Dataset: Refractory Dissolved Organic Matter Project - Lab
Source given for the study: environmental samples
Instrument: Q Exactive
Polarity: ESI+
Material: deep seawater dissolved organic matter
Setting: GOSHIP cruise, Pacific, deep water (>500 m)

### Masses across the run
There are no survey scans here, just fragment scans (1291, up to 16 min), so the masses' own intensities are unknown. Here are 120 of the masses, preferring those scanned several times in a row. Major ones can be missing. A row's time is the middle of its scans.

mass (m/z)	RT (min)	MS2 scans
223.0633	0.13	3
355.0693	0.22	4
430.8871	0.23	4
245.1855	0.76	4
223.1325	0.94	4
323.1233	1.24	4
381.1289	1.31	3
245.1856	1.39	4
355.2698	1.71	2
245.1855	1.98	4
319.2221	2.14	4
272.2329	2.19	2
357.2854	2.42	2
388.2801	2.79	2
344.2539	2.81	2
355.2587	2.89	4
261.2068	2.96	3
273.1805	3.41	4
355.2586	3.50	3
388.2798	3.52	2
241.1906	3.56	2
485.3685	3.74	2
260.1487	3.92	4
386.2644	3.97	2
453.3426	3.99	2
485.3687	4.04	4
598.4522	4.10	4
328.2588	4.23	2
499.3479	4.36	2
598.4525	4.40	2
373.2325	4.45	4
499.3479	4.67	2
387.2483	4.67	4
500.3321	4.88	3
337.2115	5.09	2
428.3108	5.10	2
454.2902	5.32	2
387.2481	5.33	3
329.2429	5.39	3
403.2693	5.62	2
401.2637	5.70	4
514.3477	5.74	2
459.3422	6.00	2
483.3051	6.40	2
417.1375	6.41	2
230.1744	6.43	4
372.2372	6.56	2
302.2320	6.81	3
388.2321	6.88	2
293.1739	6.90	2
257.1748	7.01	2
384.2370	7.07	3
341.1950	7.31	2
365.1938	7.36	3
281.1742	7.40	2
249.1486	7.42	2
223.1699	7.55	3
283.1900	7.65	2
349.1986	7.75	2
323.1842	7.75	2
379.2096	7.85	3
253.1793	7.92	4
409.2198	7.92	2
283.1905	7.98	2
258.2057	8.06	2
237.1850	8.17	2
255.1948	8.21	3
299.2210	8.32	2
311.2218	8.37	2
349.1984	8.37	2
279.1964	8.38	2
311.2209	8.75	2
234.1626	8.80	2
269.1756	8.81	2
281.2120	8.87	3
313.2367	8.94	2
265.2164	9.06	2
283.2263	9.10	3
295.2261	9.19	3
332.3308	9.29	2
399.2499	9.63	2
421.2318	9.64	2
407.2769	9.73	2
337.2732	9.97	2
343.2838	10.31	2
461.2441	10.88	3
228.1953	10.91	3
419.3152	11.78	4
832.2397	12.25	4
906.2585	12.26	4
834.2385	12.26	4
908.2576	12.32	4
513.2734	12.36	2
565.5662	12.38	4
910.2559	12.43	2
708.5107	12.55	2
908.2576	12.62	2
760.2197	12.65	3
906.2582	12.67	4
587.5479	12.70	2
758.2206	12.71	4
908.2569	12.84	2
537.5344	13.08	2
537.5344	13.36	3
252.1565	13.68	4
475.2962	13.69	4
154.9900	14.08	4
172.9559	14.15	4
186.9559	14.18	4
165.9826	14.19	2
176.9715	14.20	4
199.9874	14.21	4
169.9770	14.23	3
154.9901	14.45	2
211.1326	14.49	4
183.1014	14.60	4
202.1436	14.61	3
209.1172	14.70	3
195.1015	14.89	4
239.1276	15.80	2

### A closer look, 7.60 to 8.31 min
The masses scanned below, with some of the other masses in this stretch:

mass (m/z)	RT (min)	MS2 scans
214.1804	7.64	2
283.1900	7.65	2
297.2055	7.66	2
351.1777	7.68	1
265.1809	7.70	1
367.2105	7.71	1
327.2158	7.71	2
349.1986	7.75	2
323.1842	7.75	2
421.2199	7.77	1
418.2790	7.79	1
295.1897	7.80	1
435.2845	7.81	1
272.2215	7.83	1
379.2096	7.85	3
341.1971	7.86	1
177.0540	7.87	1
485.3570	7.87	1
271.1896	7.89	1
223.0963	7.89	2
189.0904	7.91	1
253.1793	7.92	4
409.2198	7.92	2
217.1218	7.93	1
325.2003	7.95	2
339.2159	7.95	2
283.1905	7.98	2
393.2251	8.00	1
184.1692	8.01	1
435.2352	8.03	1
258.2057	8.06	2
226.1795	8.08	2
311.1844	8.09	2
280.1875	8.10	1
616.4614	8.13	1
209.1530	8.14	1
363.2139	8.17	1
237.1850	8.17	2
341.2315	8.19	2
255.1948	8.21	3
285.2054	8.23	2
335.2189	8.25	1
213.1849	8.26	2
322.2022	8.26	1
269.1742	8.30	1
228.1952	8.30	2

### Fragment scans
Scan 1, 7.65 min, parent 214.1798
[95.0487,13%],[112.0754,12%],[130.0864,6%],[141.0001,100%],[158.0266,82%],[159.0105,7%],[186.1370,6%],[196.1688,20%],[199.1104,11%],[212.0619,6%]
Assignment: The ion is C12H24NO2+. A better scan would help confirm this.

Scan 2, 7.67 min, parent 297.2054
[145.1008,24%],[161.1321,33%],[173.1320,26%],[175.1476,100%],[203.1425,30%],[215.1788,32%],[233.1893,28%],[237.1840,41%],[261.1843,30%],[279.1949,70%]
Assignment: The ion is C17H29O4+.
Peak formulas, by exact mass: 279.1949 C17H27O3+ | 261.1843 C17H25O2+ | 237.1840 C15H25O2+ | 233.1893 C16H25O+ | 215.1788 C16H23+ | 203.1425 C14H19O+ | 175.1476 C13H19+ | 161.1321 C12H17+ | 145.1008 C11H13+

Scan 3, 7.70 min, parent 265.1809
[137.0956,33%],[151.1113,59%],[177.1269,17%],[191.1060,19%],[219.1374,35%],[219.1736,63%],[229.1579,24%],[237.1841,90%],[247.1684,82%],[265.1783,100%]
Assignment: Fragments with one fitting formula: 151.1113 C10H15O+, 137.0956 C9H13O+.

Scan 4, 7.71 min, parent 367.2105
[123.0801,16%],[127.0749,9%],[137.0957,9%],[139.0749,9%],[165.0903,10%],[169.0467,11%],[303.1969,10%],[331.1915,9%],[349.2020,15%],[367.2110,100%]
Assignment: The ion is C20H31O6+.
Peak formulas, by exact mass: 367.2110 C20H31O6+ precursor | 165.0903 C10H13O2+ | 139.0749 C8H11O2+ | 137.0957 C9H13O+ | 127.0749 C7H11O2+ | 123.0801 C8H11O+

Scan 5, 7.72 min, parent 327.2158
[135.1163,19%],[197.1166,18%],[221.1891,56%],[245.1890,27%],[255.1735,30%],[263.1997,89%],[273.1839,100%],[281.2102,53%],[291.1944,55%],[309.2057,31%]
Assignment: The ion is C18H31O5+.
Peak formulas, by exact mass: 309.2057 C18H29O4+ | 291.1944 C18H27O3+ | 281.2102 C17H29O3+ | 273.1839 C18H25O2+ | 263.1997 C17H27O2+ | 255.1735 C18H23O+ | 245.1890 C17H25O+ | 221.1891 C15H25O+ | 197.1166 C11H17O3+ | 135.1163 C10H15+

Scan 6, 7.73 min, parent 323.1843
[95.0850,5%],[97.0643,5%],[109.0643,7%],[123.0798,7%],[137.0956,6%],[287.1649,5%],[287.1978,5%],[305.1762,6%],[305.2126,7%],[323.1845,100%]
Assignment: Best ion formula, uncertain: C18H27O5+.
Peak formulas, by exact mass: 323.1845 C18H27O5+ precursor | 137.0956 C9H13O+ | 123.0798 C8H11O+ | 109.0643 C7H9O+ | 97.0643 C6H9O+ | 95.0850 C7H11+

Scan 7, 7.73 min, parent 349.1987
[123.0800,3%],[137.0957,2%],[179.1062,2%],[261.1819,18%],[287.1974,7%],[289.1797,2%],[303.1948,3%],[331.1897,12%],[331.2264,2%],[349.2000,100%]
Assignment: Fragments with one fitting formula: 137.0957 C9H13O+, 123.0800 C8H11O+.

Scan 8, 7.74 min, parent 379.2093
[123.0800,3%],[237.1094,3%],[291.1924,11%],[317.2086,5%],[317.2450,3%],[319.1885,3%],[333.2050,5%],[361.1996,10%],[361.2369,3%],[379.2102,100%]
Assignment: Best ion formula, uncertain: C21H31O6+. A better scan would help confirm this.
Peak formulas, by exact mass: 379.2102 C21H31O6+ precursor | 361.1996 C21H29O5+ | 333.2050 C20H29O4+ | 319.1885 C19H27O4+ | 317.2086 C20H29O3+ | 123.0800 C8H11O+

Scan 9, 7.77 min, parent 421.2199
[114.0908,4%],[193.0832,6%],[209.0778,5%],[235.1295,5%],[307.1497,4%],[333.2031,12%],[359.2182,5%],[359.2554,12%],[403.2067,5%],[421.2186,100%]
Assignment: Fragments with one fitting formula: 114.0908 C6H12NO+.

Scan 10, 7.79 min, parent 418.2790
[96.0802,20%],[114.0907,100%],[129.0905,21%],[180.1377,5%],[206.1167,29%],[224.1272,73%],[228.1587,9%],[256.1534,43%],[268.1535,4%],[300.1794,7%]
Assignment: Ion C21H40NO7+, likely [M+H]+ of C21H39NO7; structure open.
Peak formulas, by exact mass: 300.1794 C15H26NO5+ | 256.1534 C13H22NO4+ | 228.1587 C12H22NO3+ | 224.1272 C12H18NO3+ | 206.1167 C12H16NO2+ | 180.1377 C11H18NO+ | 129.0905 C7H13O2+ | 114.0907 C6H12NO+ | 96.0802 C6H10N+

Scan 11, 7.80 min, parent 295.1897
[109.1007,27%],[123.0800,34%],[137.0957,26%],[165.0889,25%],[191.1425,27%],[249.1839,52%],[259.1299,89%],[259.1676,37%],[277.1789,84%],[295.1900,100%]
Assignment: The ion is C17H27O4+.
Peak formulas, by exact mass: 295.1900 C17H27O4+ precursor | 277.1789 C17H25O3+ | 259.1676 C17H23O2+ | 249.1839 C16H25O2+ | 191.1425 C13H19O+ | 137.0957 C9H13O+ | 123.0800 C8H11O+ | 109.1007 C8H13+

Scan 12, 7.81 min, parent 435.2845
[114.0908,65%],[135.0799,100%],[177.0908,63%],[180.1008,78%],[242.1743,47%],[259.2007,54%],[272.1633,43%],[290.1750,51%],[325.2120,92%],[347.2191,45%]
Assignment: Best ion formula, uncertain: C24H39N2O5+.
Peak formulas, by exact mass: 347.2191 C21H31O4+ | 325.2120 C17H29N2O4+ | 290.1750 C17H24NO3+ | 272.1633 C17H22NO2+ | 259.2007 C13H27N2O3+ | 242.1743 C13H24NO3+ | 180.1008 C10H14NO2+ | 177.0908 C11H13O2+ | 135.0799 C9H11O+ | 114.0908 C6H12NO+

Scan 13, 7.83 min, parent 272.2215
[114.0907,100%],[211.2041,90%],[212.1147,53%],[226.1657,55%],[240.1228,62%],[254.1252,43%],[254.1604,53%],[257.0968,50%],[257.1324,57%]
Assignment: The ion is C15H30NO3+.

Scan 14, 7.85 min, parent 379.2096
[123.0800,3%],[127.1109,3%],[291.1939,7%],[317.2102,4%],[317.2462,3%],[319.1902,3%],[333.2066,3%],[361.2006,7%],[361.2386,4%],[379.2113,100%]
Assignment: Best ion formula, uncertain: C21H31O6+.
Peak formulas, by exact mass: 379.2113 C21H31O6+ precursor | 361.2006 C21H29O5+ | 319.1902 C19H27O4+ | 317.2102 C20H29O3+ | 291.1939 C18H27O3+ | 127.1109 C8H15O+ | 123.0800 C8H11O+

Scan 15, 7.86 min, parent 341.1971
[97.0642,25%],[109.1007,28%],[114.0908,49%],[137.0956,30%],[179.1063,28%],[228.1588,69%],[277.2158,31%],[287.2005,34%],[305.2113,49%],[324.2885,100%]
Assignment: Fragments with one fitting formula: 137.0956 C9H13O+, 114.0908 C6H12NO+, 109.1007 C8H13+, 97.0642 C6H9O+.

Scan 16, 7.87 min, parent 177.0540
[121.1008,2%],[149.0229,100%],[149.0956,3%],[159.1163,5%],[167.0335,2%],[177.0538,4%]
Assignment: Likely Monoethyl phthalate, CCOC(=O)c1ccccc1C(=O)O or a close isomer (C10H10O4, [M+H-H2O]+).
Ranked candidates for C10H10O4 [M+H-H2O]+: Monoethyl phthalate, CCOC(=O)c1ccccc1C(=O)O, p=32% | none of these, p=68%
Peak formulas, by exact mass: 177.0538 C10H9O3+ precursor | 149.0229 C8H5O3+

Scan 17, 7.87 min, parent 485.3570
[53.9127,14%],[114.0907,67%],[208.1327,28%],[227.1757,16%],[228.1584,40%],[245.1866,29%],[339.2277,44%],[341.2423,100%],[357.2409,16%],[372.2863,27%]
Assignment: Best ion formula, uncertain: C26H49N2O6+.
Peak formulas, by exact mass: 357.2409 C23H33O3+ | 341.2423 C18H33N2O4+ | 339.2277 C18H31N2O4+ | 228.1584 C12H22NO3+ | 208.1327 C12H18NO2+ | 114.0907 C6H12NO+

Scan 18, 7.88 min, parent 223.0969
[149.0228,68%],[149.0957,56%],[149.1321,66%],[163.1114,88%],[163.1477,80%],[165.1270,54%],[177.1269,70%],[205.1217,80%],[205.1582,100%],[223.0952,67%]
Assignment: Ion C12H15O4+, likely [M+H]+ of C12H14O4; structure open.

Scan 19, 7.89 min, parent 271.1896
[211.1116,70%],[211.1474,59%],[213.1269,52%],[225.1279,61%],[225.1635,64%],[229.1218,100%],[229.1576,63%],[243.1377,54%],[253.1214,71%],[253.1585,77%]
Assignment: Best ion formula, uncertain: C15H27O4+. The call may need more than this one scan.

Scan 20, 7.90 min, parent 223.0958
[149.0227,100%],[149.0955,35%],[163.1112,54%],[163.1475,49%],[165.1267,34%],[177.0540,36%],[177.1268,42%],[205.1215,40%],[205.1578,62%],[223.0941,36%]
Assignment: Ion C12H15O4+, likely [M+H]+ of C12H14O4; structure open. A better scan would help confirm this.
Ranked candidates for C12H14O4 [M+H]+: Diethyl phthalate, CCOC(=O)c1ccccc1C(=O)OCC, p=7% | Monobutyl phthalate, CCCCOC(=O)c1ccccc1C(=O)O, p=4% | none of these, p=89%
Peak formulas, by exact mass: 223.0941 C12H15O4+ precursor | 177.0540 C10H9O3+ | 149.0955 C10H13O+ | 149.0227 C8H5O3+

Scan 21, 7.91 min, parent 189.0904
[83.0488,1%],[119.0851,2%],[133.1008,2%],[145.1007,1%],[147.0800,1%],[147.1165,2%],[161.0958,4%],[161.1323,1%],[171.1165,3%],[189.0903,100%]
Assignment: The ion is C12H13O2+.
Peak formulas, by exact mass: 189.0903 C12H13O2+ precursor | 161.0958 C11H13O+ | 147.0800 C10H11O+ | 145.1007 C11H13+ | 133.1008 C10H13+ | 119.0851 C9H11+ | 83.0488 C5H7O+

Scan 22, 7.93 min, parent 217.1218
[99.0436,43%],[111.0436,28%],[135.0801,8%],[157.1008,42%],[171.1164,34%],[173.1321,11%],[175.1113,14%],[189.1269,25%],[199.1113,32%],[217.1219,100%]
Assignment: The ion is C14H17O2+.
Peak formulas, by exact mass: 217.1219 C14H17O2+ precursor | 199.1113 C14H15O+ | 189.1269 C13H17O+ | 175.1113 C12H15O+ | 173.1321 C13H17+ | 171.1164 C13H15+ | 157.1008 C12H13+ | 135.0801 C9H11O+ | 111.0436 C6H7O2+ | 99.0436 C5H7O2+

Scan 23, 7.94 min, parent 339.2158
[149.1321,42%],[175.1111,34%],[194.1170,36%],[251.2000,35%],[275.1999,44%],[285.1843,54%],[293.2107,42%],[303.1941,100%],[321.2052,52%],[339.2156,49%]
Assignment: The ion is C19H31O5+.
Peak formulas, by exact mass: 339.2156 C19H31O5+ precursor | 321.2052 C19H29O4+ | 303.1941 C19H27O3+ | 293.2107 C18H29O3+ | 285.1843 C19H25O2+ | 275.1999 C18H27O2+ | 251.2000 C16H27O2+ | 175.1111 C12H15O+ | 149.1321 C11H17+

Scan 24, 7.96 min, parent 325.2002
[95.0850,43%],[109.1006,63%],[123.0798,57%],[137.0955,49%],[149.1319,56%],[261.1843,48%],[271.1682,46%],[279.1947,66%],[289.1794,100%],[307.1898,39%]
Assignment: The ion is C18H29O5+.
Peak formulas, by exact mass: 307.1898 C18H27O4+ | 289.1794 C18H25O3+ | 279.1947 C17H27O3+ | 271.1682 C18H23O2+ | 261.1843 C17H25O2+ | 149.1319 C11H17+ | 137.0955 C9H13O+ | 123.0798 C8H11O+ | 109.1006 C8H13+ | 95.0850 C7H11+

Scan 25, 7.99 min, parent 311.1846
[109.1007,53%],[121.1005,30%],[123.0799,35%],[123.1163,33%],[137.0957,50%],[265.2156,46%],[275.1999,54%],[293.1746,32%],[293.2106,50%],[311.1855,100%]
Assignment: Best ion formula, uncertain: C17H27O5+.
Peak formulas, by exact mass: 311.1855 C17H27O5+ precursor | 293.1746 C17H25O4+ | 137.0957 C9H13O+ | 123.1163 C9H15+ | 123.0799 C8H11O+ | 121.1005 C9H13+ | 109.1007 C8H13+

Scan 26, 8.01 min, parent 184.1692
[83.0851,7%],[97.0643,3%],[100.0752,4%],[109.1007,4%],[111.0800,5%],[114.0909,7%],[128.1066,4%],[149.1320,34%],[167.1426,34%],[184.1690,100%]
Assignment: The ion is C11H22NO+.
Ranked candidates for C11H23NO2 [M+H-H2O]+: 3-hydroxyundecanamide, CCCCCCCCC(O)CC(N)=O, p=5% | none of these, p=95%
Peak formulas, by exact mass: 184.1690 C11H22NO+ precursor | 167.1426 C11H19O+ | 149.1320 C11H17+ | 128.1066 C7H14NO+ | 114.0909 C6H12NO+ | 111.0800 C7H11O+ | 109.1007 C8H13+ | 100.0752 C5H10NO+ | 97.0643 C6H9O+ | 83.0851 C6H11+

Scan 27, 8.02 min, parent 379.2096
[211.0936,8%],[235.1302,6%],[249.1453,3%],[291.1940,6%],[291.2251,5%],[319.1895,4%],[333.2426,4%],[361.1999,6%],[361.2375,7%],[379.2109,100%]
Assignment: Best ion formula, uncertain: C21H31O6+.
Peak formulas, by exact mass: 379.2109 C21H31O6+ precursor | 361.1999 C21H29O5+ | 319.1895 C19H27O4+ | 291.1940 C18H27O3+

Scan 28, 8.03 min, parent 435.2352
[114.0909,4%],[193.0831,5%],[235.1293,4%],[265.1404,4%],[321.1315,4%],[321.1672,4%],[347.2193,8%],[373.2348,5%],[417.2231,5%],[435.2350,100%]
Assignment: Mass differences fit H2O to 417.2231. Fragments with one fitting formula: 114.0909 C6H12NO+.

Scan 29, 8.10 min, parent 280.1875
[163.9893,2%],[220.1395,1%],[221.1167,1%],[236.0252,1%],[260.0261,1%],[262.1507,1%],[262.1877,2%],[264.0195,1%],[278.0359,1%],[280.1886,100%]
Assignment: The ion is C14H27NNaO3+. This ion alone may not settle the call.

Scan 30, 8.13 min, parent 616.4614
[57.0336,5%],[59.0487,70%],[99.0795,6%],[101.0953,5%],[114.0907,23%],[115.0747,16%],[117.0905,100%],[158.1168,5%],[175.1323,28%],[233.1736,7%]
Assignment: The ion is C30H66NO11+.
Peak formulas, by exact mass: 233.1736 C12H25O4+ | 175.1323 C9H19O3+ | 158.1168 C8H16NO2+ | 117.0905 C6H13O2+ | 115.0747 C6H11O2+ | 101.0953 C6H13O+ | 99.0795 C6H11O+ | 59.0487 C3H7O+ | 57.0336 C3H5O+

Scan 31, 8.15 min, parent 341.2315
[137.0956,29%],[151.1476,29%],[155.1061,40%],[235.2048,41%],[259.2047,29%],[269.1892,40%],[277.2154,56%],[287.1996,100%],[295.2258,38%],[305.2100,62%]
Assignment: The ion is C19H33O5+.
Peak formulas, by exact mass: 305.2100 C19H29O3+ | 295.2258 C18H31O3+ | 287.1996 C19H27O2+ | 277.2154 C18H29O2+ | 269.1892 C19H25O+ | 259.2047 C18H27O+ | 235.2048 C16H27O+ | 155.1061 C9H15O2+ | 151.1476 C11H19+ | 137.0956 C9H13O+

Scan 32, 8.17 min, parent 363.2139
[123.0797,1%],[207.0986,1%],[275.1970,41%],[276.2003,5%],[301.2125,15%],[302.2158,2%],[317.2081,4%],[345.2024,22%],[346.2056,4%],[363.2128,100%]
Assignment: Ion C19H32NaO5+, likely [M+Na]+ of C19H32O5; structure open.
Peak formulas, by exact mass: 363.2128 C19H32NaO5+ precursor | 345.2024 C19H30NaO4+ | 317.2081 C18H30NaO3+ | 301.2125 C18H30NaO2+ | 275.1970 C16H28NaO2+

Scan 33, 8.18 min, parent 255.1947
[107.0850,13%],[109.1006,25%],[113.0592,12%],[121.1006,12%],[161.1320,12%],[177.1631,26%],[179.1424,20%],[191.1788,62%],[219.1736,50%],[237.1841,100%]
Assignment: The ion is C15H27O3+.
Peak formulas, by exact mass: 237.1841 C15H25O2+ | 219.1736 C15H23O+ | 191.1788 C14H23+ | 179.1424 C12H19O+ | 177.1631 C13H21+ | 161.1320 C12H17+ | 121.1006 C9H13+ | 113.0592 C6H9O2+ | 109.1006 C8H13+ | 107.0850 C8H11+

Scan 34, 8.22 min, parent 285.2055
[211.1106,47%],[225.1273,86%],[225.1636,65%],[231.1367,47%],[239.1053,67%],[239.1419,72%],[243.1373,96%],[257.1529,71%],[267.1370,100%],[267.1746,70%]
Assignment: Best ion formula, uncertain: C16H29O4+. This ion alone may not settle the call.

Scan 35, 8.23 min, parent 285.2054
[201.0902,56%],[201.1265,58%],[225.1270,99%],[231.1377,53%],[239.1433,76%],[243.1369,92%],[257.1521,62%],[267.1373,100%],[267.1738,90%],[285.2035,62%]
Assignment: The ion is C16H29O4+. This ion alone may not settle the call.

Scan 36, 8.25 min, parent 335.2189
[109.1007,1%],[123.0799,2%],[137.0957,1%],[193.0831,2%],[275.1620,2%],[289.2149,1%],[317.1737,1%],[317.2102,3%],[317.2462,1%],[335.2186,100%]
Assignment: Best ion formula, uncertain: C18H32NaO4+.
Peak formulas, by exact mass: 335.2186 C18H32NaO4+ precursor | 193.0831 C9H14NaO3+ | 137.0957 C9H13O+ | 123.0799 C8H11O+ | 109.1007 C8H13+

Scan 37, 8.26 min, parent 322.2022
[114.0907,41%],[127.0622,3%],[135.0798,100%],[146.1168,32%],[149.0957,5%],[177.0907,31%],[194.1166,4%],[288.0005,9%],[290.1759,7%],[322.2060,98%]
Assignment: Fragments with one fitting formula: 149.0957 C10H13O+, 146.1168 C7H16NO2+, 135.0798 C9H11O+, 114.0907 C6H12NO+.

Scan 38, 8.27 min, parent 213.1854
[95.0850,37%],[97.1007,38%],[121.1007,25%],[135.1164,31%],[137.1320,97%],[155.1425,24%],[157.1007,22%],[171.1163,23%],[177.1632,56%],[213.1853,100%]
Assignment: Ion C13H25O2+, likely [M+H]+ of C13H24O2; structure open.
Peak formulas, by exact mass: 213.1853 C13H25O2+ precursor | 177.1632 C13H21+ | 155.1425 C10H19O+ | 137.1320 C10H17+ | 135.1164 C10H15+ | 97.1007 C7H13+ | 95.0850 C7H11+

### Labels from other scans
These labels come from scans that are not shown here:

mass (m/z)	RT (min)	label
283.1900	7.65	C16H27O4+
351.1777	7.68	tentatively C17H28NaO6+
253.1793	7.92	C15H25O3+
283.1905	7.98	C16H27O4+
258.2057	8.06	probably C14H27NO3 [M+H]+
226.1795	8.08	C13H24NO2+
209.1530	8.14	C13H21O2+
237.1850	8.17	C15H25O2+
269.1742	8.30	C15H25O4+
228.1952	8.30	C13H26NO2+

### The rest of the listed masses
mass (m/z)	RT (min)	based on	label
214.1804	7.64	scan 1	probably C12H24NO2+
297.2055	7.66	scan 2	C17H29O4+
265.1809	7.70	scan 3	unassigned
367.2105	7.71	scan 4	C20H31O6+
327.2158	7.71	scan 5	C18H31O5+
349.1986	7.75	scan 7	unassigned
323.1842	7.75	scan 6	tentatively C18H27O5+
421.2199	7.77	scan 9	unassigned
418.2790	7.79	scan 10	probably C21H39NO7 [M+H]+
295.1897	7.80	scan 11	C17H27O4+
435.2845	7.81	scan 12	tentatively C24H39N2O5+
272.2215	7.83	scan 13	probably C15H30NO3+
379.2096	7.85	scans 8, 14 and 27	tentatively C21H31O6+
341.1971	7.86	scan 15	unassigned
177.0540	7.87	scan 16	likely Monoethyl phthalate or an isomer, C10H10O4 [M+H-H2O]+, usually a lab contaminant
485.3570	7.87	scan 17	tentatively C26H49N2O6+
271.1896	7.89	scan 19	tentatively C15H27O4+
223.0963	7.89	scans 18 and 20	probably C12H14O4 [M+H]+
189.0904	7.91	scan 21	C12H13O2+
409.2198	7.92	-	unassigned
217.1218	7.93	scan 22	C14H17O2+
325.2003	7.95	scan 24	C18H29O5+
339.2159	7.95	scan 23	C19H31O5+
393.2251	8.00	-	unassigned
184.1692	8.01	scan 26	C11H22NO+
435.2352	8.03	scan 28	unassigned
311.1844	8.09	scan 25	tentatively C17H27O5+
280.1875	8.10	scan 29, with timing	probably [M+Na]+ of the molecule that gives 258.2057 (C14H27NO3)
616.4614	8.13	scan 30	C30H66NO11+
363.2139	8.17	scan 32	probably C19H32O5 [M+Na]+
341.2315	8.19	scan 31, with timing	probably [M+H]+ of the molecule that gives 363.2139 (C19H32O5)
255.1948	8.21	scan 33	C15H27O3+
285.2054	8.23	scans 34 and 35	tentatively C16H29O4+
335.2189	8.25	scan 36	tentatively C18H32NaO4+
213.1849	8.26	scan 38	probably C13H24O2 [M+H]+
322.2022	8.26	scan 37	unassigned

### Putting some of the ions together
- At 8.06 min, 2 masses probably come from one molecule, C14H27NO3: 258.2057 [M+H]+ and 280.1875 [M+Na]+.
- At 8.17 min, 2 masses probably come from one molecule, C19H32O5: 363.2139 [M+Na]+ and 341.2315 [M+H]+.